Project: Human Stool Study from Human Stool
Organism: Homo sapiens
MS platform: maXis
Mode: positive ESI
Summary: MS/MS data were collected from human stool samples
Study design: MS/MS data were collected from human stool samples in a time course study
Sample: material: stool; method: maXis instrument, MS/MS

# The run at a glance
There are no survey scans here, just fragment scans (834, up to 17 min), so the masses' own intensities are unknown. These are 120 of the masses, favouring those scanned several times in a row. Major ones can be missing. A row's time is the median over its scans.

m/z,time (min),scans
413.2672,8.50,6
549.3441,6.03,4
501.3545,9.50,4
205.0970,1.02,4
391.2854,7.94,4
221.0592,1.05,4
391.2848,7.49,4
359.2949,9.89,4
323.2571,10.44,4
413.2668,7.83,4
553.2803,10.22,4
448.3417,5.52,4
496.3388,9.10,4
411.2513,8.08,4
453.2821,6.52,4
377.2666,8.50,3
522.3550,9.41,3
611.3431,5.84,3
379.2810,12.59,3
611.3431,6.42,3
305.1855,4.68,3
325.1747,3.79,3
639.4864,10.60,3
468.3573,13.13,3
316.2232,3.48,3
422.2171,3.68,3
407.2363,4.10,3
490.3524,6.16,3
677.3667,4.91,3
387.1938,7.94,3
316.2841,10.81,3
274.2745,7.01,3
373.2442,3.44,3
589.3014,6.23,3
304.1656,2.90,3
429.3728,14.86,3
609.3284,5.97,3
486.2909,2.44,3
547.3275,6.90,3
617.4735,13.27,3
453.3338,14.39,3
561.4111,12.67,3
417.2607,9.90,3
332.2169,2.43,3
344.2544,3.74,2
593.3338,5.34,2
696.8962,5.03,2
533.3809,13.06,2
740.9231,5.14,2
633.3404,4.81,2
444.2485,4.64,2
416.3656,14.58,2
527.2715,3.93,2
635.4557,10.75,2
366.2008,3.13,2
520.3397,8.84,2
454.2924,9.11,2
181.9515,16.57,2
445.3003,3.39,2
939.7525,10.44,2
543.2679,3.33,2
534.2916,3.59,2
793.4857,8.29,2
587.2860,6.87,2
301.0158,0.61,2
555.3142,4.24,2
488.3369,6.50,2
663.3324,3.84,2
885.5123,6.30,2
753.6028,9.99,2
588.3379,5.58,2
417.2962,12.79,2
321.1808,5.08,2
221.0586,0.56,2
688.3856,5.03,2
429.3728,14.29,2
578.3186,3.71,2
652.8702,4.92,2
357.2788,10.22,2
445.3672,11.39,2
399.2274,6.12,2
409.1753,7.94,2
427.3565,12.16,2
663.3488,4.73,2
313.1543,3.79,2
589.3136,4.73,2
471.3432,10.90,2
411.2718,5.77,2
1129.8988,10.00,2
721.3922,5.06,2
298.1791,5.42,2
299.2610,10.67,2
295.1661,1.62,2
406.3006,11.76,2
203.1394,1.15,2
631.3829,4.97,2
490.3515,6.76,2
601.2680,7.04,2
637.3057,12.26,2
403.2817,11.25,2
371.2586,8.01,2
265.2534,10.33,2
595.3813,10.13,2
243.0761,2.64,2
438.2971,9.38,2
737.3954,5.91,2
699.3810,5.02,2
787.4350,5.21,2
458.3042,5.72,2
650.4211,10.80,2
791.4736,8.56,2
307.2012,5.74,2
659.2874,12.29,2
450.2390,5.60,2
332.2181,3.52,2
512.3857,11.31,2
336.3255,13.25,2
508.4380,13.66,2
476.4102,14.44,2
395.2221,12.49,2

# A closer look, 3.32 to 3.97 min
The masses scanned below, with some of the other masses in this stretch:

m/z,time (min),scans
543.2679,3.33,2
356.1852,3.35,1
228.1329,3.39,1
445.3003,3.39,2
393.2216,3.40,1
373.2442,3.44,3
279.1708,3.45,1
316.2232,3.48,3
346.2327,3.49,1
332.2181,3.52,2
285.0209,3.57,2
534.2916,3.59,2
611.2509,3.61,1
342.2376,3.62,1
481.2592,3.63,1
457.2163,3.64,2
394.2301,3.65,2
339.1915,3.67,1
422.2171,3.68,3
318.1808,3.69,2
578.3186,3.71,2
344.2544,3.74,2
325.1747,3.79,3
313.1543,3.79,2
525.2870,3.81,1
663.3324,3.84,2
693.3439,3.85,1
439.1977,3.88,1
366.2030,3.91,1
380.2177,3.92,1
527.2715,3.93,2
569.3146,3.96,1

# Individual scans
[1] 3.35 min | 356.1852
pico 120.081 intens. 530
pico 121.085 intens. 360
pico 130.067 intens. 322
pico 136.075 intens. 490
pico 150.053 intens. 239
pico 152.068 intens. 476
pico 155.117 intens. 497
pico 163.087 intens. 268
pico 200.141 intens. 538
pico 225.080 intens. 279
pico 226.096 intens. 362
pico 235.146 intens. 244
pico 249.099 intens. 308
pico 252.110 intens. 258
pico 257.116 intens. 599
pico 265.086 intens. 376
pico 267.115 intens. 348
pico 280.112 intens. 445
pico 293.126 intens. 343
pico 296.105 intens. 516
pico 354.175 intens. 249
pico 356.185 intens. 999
Best ion formula, uncertain: C21H26NO4+.

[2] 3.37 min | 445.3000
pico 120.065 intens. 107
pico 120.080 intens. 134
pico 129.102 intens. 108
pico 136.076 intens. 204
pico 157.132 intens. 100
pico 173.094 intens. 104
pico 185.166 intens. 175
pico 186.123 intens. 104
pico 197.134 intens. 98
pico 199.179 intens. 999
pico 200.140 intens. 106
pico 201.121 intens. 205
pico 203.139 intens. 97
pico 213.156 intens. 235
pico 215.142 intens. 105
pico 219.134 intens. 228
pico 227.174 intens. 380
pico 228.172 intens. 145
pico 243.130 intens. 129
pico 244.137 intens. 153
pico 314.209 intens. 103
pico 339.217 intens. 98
Composition C21H41N4O6+; not identified further. A better scan would help confirm this.

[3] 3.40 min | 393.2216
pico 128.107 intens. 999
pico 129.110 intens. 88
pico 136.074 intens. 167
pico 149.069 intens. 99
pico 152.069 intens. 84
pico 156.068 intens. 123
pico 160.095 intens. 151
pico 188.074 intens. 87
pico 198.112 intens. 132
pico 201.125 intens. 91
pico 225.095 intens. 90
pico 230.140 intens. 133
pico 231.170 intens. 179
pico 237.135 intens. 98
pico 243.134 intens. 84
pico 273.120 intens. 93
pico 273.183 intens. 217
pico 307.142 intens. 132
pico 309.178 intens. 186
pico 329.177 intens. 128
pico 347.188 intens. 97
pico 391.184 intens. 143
Neutral losses: C6H10O5 to 231.170.

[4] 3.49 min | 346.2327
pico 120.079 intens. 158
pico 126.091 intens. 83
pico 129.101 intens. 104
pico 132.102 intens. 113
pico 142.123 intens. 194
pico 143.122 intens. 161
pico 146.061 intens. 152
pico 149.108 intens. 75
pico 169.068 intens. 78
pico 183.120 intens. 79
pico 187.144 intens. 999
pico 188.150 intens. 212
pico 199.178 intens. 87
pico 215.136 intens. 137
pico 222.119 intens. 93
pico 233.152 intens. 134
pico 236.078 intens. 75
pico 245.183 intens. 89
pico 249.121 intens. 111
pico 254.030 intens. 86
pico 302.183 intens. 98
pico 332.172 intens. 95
C16H32N3O5+; most likely C16H31N3O5 as [M+H]+. No structure assigned. Likely class: Polypeptides. A better scan would help confirm this.
Chance of each structure for C16H31N3O5 [M+H]+:
Thr-Ile-Leu, CCC(C)C(NC(=O)C(N)C(C)O)C(=O)NC(CC(C)C)C(=O)O (8%)
Thr-Ile-Ile, CCC(C)C(NC(=O)C(NC(=O)C(N)C(C)O)C(C)CC)C(=O)O (6%)
Thr-Leu-Ile, CCC(C)C(NC(=O)C(CC(C)C)NC(=O)C(N)C(C)O)C(=O)O (4%)
Thr-Leu-Leu, CC(C)CC(NC(=O)C(CC(C)C)NC(=O)C(N)C(C)O)C(=O)O (4%)
something else (78%)
Fragment ions:
233.152: C10H21N2O4+
187.144: C9H19N2O2+
149.108: C9H13N2+
146.061: C9H8NO+
142.123: C8H16NO+
132.102: C6H14NO2+
126.091: C7H12NO+

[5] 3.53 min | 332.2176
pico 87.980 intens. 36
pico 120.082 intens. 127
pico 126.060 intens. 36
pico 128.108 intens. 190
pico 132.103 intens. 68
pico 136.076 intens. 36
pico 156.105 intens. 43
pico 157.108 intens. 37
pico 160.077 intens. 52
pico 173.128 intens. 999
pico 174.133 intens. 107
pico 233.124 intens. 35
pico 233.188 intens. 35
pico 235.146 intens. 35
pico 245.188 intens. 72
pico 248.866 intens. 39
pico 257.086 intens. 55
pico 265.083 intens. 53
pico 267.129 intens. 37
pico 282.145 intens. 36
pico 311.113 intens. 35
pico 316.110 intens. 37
Best ion formula, uncertain: C15H30N3O5+.
Chance of each structure for C15H29N3O5 [M+H]+:
Ser-Leu-Leu, CC(C)CC(NC(=O)C(CC(C)C)NC(=O)C(N)CO)C(=O)O (15%)
Ser-Ile-Ile, CCC(C)C(NC(=O)C(NC(=O)C(N)CO)C(C)CC)C(=O)O (13%)
Ser-Ile-Leu, CCC(C)C(NC(=O)C(N)CO)C(=O)NC(CC(C)C)C(=O)O (8%)
Thr-Val-Leu, CC(C)CC(NC(=O)C(NC(=O)C(N)C(C)O)C(C)C)C(=O)O (7%)
Thr-Val-Ile, CCC(C)C(NC(=O)C(NC(=O)C(N)C(C)O)C(C)C)C(=O)O (4%)
something else (53%)
Fragment ions:
173.128: C8H17N2O2+
160.077: C10H10NO+
132.103: C6H14NO2+
120.082: C8H10N+

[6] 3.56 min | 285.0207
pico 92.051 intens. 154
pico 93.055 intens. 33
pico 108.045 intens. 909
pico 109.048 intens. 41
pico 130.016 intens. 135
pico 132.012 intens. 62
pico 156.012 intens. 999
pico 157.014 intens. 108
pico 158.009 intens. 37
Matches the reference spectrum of Sulfachloropyridazine. Formula C10H9ClN4O2S, ion [M+H]+, structure Clc1ccc(NS(=O)(=O)c2ccc(N)cc2)nn1. The spectrum does not separate it from Sulfaclozine (Nc1ccc(S(=O)(=O)Nc2cncc(Cl)n2)cc1). Belongs to Benzene and substituted derivatives.
Fragment ions:
156.012: C6H6NO2S+
130.016: C4H5ClN3+
108.045: C6H6NO+
92.051: C6H6N+

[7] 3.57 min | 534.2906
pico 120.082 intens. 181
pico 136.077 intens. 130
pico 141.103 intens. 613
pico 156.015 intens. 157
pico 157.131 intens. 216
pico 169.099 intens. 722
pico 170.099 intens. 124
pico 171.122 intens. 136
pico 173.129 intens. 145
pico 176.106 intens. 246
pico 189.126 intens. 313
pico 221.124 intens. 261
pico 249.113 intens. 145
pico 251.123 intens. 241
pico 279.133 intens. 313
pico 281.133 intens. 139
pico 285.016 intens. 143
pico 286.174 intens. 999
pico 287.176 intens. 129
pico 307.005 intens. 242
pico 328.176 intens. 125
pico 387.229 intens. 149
Small ions: 136.077 C8H10NO+.

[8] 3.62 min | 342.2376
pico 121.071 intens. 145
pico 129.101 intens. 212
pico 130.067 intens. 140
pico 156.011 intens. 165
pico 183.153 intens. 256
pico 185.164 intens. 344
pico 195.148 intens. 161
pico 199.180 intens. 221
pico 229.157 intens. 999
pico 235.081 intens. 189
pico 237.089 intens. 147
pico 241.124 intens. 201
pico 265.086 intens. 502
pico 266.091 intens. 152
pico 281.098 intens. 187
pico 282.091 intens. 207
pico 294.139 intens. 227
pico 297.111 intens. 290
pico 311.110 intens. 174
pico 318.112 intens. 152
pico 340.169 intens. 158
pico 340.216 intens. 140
Composition C17H32N3O4+; not identified further. A better scan would help confirm this. Much of the strong signal is not assigned to this ion.

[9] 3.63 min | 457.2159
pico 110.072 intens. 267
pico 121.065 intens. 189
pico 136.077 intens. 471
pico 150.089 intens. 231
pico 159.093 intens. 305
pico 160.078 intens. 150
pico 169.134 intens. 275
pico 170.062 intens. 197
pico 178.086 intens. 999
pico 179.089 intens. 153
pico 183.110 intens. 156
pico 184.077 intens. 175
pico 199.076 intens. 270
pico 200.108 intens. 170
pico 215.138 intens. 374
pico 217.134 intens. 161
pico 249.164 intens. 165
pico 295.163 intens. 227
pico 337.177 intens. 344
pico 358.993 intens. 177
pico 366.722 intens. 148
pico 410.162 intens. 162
Neutral losses: C6H10O5 to 295.163.

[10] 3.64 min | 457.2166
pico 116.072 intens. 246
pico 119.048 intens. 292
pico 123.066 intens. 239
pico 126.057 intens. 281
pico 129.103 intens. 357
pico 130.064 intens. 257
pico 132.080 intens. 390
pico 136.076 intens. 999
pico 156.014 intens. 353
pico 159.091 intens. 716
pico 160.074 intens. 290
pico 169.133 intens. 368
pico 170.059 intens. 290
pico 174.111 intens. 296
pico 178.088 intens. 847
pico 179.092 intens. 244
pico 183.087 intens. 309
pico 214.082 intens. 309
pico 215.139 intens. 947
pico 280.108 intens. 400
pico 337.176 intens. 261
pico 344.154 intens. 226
Small ions: 159.091 C10H11N2+, 129.103 C6H13N2O+, 116.072 C5H10NO2+.

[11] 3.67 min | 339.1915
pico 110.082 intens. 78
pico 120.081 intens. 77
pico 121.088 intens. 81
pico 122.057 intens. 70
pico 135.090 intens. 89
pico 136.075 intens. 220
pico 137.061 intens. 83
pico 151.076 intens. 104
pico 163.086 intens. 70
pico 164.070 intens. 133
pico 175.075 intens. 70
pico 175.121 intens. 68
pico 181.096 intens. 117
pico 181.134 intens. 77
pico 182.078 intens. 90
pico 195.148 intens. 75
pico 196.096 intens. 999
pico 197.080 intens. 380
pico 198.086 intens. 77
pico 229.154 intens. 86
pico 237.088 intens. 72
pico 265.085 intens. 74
Ranked ion formulas (unconfirmed): C17H27N2O5+ 0.23. Small ions: 120.081 C8H10N+.

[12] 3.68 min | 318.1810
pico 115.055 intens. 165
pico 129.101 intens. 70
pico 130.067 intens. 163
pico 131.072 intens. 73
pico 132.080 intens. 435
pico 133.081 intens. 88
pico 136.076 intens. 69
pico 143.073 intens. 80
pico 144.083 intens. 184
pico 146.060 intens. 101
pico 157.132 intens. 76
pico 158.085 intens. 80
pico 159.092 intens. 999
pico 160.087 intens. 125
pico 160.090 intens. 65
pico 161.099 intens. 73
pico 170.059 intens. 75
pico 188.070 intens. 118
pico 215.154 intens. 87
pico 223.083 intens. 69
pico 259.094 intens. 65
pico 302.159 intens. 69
Best ion formula, uncertain: C17H24N3O3+. Likely class: Carboxylic acids and derivatives.
Chance of each structure for C17H23N3O3 [M+H]+:
tryptophylisoleucine, CCC(C)C(NC(=O)C(N)Cc1c[nH]c2ccccc12)C(=O)O (20%)
CC(C)CC(NC(=O)C(N)Cc1c[nH]c2ccccc12)C(=O)O (10%)
something else (70%)
Fragment ions:
215.154: C14H19N2+
188.070: C11H10NO2+
160.087: C9H10N3+
159.092: C10H11N2+
146.060: C9H8NO+
136.076: C8H10NO+
132.080: C9H10N+
115.055: C9H7+

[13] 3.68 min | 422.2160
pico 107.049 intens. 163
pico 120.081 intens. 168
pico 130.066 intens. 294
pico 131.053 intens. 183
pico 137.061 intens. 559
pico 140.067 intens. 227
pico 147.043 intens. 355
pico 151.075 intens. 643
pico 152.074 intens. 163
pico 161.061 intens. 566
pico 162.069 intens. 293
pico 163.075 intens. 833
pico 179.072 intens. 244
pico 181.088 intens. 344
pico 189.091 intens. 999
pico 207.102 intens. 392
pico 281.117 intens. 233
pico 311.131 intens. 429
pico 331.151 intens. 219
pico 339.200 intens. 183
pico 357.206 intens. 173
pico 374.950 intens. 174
Best ion formula, uncertain: C22H32NO7+.
Fragment ions:
207.102: C12H15O3+
189.091: C12H13O2+
181.088: C13H11N+•
179.072: C10H11O3+
163.075: C10H11O2+
162.069: C10H10O2+•
161.061: C10H9O2+
151.075: C9H11O2+
147.043: C9H7O2+
107.049: C7H7O+

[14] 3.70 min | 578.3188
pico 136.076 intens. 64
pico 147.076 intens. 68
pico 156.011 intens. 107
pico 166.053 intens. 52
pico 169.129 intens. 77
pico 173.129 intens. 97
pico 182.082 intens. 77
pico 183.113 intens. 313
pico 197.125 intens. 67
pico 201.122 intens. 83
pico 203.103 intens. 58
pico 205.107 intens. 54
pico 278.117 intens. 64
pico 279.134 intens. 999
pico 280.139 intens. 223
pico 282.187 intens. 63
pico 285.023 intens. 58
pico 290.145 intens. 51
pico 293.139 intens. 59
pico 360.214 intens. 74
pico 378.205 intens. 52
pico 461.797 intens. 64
Small ions: 147.076 C5H11N2O3+, 136.076 C8H10NO+.

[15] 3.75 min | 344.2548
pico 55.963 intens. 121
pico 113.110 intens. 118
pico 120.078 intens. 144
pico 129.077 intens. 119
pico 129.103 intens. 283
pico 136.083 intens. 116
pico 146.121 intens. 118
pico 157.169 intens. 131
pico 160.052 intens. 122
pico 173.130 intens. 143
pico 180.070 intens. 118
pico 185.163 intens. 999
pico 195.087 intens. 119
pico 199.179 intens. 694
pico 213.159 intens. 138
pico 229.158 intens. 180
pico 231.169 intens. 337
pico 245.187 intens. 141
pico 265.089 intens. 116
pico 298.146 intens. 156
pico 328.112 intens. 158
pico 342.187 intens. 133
Composition C17H34N3O4+; not identified further. A better scan would help confirm this. Much of the strong signal is not assigned to this ion.

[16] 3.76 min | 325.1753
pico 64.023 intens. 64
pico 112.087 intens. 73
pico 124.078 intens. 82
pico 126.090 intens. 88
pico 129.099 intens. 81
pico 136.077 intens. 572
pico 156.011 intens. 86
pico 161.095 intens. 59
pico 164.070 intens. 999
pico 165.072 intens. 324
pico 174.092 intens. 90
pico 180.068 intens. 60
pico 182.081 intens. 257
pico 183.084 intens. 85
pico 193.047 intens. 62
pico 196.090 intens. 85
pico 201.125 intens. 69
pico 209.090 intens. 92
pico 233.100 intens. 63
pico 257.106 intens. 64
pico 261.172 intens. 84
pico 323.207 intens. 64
Best ion formula, uncertain: C16H25N2O5+. This spectrum alone may not be enough to confirm it.
Fragment ions:
201.125: C9H17N2O3+
182.081: C9H12NO3+
174.092: C11H12NO+
164.070: C9H10NO2+
161.095: C11H13O+
136.077: C8H10NO+

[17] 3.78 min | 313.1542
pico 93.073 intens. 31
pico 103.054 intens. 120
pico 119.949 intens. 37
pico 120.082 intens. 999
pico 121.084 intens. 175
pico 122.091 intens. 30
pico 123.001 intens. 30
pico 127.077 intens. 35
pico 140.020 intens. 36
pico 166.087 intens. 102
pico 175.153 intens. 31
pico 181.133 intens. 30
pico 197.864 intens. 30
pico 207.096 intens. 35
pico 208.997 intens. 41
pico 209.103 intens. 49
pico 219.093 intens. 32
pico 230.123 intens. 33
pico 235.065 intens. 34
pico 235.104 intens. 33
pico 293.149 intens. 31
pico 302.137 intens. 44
Tentatively Phe-Phe, NC(Cc1ccccc1)C(=O)NC(Cc1ccccc1)C(=O)O or a related isomer (C18H20N2O3, [M+H]+).
Fragment ions:
166.087: C9H12NO2+
120.082: C8H10N+
103.054: C8H7+

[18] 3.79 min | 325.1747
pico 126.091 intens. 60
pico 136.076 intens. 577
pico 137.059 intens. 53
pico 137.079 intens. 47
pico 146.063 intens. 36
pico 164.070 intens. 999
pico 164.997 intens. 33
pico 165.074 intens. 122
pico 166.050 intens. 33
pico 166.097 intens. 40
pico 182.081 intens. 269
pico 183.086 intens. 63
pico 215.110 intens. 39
Best ion formula, uncertain: C16H25N2O5+. This spectrum alone may not be enough to confirm it.
Fragment ions:
182.081: C9H12NO3+
164.070: C9H10NO2+
137.059: C8H9O2+
136.076: C8H10NO+
126.091: C7H12NO+

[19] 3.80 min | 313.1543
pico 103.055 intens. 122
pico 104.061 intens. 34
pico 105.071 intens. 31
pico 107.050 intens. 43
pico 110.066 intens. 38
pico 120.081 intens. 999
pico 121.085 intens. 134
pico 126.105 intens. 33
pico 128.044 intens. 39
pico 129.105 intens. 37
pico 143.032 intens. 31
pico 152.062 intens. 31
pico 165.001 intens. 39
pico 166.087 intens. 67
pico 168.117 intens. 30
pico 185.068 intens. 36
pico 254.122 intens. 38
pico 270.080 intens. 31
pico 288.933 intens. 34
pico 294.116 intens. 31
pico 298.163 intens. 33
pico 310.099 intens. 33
Tentatively Phe-Phe, NC(Cc1ccccc1)C(=O)NC(Cc1ccccc1)C(=O)O or a related isomer (C18H20N2O3, [M+H]+). Likely class: Carboxylic acids and derivatives.
Fragment ions:
166.087: C9H12NO2+
120.081: C8H10N+
107.050: C7H7O+
103.055: C8H7+

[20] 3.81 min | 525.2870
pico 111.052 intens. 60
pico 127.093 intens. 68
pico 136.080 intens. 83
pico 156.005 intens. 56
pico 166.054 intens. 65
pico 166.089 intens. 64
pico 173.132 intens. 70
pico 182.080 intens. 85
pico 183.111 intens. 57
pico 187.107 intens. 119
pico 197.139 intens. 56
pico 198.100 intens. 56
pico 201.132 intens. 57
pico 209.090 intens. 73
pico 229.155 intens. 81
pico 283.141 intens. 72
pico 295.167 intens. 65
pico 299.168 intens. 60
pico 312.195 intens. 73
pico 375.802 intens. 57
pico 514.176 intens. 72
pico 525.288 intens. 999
Best ion formula, uncertain: C22H46NaO12+. Another ion of the same compound would help confirm this.

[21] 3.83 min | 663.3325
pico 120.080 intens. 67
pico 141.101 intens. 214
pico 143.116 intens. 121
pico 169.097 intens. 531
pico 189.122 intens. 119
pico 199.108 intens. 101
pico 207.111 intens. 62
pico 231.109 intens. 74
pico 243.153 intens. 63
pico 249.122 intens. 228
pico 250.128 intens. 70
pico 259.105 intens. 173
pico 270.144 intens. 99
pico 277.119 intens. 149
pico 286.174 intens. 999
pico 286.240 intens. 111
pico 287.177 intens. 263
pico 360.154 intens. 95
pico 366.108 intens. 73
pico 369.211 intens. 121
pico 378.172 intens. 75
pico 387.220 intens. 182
C31H47N6O10+; most likely C31H46N6O10 as [M+H]+. No structure assigned. Likely class: Polypeptides.
Chance of each structure for C31H46N6O10 [M+H]+:
CC(NC(=O)C1CCCN1C(=O)C(NC(=O)C(Cc1ccccc1)NC(=O)C(N)CCC(=O)O)C(C)O)C(=O)NC(C(=O)O)C(C)C (in silico) (19%)
something else (81%)
Fragment ions:
378.172: C23H24NO4+
286.240: C16H32NO3+
286.174: C8H24N5O6+
270.144: C12H20N3O4+
259.105: C9H15N4O5+
231.109: C8H15N4O4+
199.108: C9H15N2O3+
169.097: C8H13N2O2+
120.080: C8H10N+

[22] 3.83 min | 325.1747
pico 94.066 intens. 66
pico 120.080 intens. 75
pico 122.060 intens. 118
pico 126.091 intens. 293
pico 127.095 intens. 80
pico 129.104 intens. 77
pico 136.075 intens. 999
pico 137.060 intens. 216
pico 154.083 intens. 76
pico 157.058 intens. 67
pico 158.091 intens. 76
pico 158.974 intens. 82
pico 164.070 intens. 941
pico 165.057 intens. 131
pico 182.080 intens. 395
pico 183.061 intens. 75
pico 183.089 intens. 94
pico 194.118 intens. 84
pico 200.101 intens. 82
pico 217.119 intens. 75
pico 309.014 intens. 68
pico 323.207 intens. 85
Best ion formula, uncertain: C16H25N2O5+. This spectrum alone may not be enough to confirm it.
Fragment ions:
217.119: C9H17N2O4+
194.118: C11H16NO2+
182.080: C9H12NO3+
165.057: C12H7N+•
164.070: C9H10NO2+
137.060: C8H9O2+
136.075: C8H10NO+
126.091: C7H12NO+
122.060: C7H8NO+
120.080: C8H10N+
94.066: C6H8N+

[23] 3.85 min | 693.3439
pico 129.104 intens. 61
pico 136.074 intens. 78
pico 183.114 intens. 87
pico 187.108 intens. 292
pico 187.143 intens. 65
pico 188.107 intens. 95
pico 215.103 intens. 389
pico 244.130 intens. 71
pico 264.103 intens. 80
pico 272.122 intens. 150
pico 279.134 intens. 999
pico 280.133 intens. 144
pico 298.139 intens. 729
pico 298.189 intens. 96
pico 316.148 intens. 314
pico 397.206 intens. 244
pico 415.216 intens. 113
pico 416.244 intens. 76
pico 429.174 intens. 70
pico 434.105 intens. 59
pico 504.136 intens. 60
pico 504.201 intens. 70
C32H49N6O11+; most likely C32H48N6O11 as [M+H]+. No structure assigned. Likely class: Polypeptides.
Chance of each structure for C32H48N6O11 [M+H]+:
CC(C)C(NC(=O)C(N)CC(=O)O)C(=O)NC(C(=O)NC(C(=O)N1CCCC1C(=O)NC(Cc1ccc(O)cc1)C(=O)O)C(C)C)C(C)O (in silico) (20%)
something else (80%)
Fragment ions:
416.244: C24H34NO5+
280.133: C18H18NO2+
279.134: C14H19N2O4+
272.122: C6H18N5O7+
264.103: C17H14NO2+
244.130: C10H18N3O4+
188.107: C12H14NO+
187.108: C8H15N2O3+
183.114: C9H15N2O2+

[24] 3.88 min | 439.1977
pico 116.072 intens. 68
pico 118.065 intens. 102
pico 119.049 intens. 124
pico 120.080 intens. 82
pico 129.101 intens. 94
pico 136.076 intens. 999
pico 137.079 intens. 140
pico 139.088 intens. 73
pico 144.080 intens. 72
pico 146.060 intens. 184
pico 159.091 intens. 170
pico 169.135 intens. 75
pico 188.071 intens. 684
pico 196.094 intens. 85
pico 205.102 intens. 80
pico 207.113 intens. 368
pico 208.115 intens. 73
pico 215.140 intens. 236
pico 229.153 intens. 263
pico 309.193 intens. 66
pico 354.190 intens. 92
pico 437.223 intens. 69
Tentatively CC(NC(=O)C(N)Cc1ccc(O)cc1)C(=O)NC(Cc1c[nH]c2ccccc12)C(=O)O or a related isomer (C23H26N4O5, [M+H]+).
Chance of each structure for C23H26N4O5 [M+H]+:
CC(NC(=O)C(N)Cc1ccc(O)cc1)C(=O)NC(Cc1c[nH]c2ccccc12)C(=O)O (30%)
CC(N)C(=O)NC(Cc1ccc(O)cc1)C(=O)NC(Cc1c[nH]c2ccccc12)C(=O)O (12%)
CC(NC(=O)C(N)Cc1ccccc1O)C(=O)NC(Cc1c[nH]c2ccccc12)C(=O)O (in silico) (3%)
something else (55%)
Fragment ions:
215.140: C10H19N2O3+
207.113: C11H15N2O2+
205.102: C16H13+
196.094: C5H14N3O5+
188.071: C11H10NO2+
169.135: C9H17N2O+
159.091: C10H11N2+
146.060: C9H8NO+
139.088: C7H11N2O+
136.076: C8H10NO+
119.049: C8H7O+
118.065: C8H8N+
116.072: C5H10NO2+

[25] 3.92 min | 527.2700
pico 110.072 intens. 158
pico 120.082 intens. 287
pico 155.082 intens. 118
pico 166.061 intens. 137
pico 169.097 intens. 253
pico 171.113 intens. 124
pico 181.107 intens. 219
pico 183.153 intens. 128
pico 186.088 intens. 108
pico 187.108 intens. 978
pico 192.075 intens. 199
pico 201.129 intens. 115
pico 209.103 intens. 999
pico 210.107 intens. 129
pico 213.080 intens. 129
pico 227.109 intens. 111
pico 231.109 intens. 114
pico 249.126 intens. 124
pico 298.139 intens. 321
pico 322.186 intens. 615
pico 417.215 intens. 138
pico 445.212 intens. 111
Unknown.

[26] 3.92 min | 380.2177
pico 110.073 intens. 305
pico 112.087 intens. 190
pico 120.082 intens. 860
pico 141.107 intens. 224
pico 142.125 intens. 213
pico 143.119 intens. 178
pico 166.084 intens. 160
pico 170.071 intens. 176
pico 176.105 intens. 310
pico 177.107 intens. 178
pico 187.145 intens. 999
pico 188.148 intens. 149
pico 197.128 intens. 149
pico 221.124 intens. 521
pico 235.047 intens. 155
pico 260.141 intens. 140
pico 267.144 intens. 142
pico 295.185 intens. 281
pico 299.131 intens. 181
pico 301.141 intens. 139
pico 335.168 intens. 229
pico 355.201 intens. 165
Best ion formula, uncertain: C19H30N3O5+.

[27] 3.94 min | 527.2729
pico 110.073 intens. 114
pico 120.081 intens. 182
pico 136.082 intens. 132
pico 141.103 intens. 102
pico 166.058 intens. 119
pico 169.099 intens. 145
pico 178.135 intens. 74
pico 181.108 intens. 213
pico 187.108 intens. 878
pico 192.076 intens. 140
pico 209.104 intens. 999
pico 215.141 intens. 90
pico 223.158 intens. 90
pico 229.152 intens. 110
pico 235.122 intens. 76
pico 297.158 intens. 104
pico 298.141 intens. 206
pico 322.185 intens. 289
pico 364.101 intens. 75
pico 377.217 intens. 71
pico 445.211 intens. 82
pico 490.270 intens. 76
Small ions: 141.103 C7H13N2O+, 120.081 C8H10N+.

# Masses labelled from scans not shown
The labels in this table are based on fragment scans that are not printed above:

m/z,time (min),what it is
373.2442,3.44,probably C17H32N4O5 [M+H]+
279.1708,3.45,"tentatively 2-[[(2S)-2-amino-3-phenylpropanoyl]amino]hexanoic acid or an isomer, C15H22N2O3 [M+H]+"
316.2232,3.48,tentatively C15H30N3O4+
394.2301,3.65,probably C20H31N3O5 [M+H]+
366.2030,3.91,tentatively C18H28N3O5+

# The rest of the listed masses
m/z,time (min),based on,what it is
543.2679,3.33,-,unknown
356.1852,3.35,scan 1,tentatively C21H26NO4+
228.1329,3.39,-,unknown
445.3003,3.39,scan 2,probably C21H41N4O6+
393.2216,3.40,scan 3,unknown
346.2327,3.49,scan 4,probably C16H31N3O5 [M+H]+
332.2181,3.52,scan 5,tentatively C15H30N3O5+
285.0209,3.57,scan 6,"putatively Sulfachloropyridazine or an isomer, C10H9ClN4O2S [M+H]+, often an added standard"
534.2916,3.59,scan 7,unknown
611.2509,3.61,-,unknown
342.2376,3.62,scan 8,probably C17H32N3O4+ (the spectrum may be mixed)
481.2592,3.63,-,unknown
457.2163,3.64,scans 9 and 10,unknown
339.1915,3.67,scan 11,unknown
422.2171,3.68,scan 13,tentatively C22H32NO7+
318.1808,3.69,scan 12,tentatively C17H24N3O3+
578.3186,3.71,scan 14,unknown
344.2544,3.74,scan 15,probably C17H34N3O4+ (the spectrum may be mixed)
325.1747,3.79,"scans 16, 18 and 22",tentatively C16H25N2O5+
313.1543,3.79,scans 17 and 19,"tentatively Phe-Phe or an isomer, C18H20N2O3 [M+H]+"
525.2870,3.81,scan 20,tentatively C22H46NaO12+
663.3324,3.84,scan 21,probably C31H46N6O10 [M+H]+
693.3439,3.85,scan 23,probably C32H48N6O11 [M+H]+
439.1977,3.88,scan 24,"tentatively CC(NC(=O)C(N)Cc1ccc(O)cc1)C(=O)NC(Cc1c[nH]c2ccccc12)C(=O)O or an isomer, C23H26N4O5 [M+H]+"
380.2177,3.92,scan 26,tentatively C19H30N3O5+
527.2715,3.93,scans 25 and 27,unknown
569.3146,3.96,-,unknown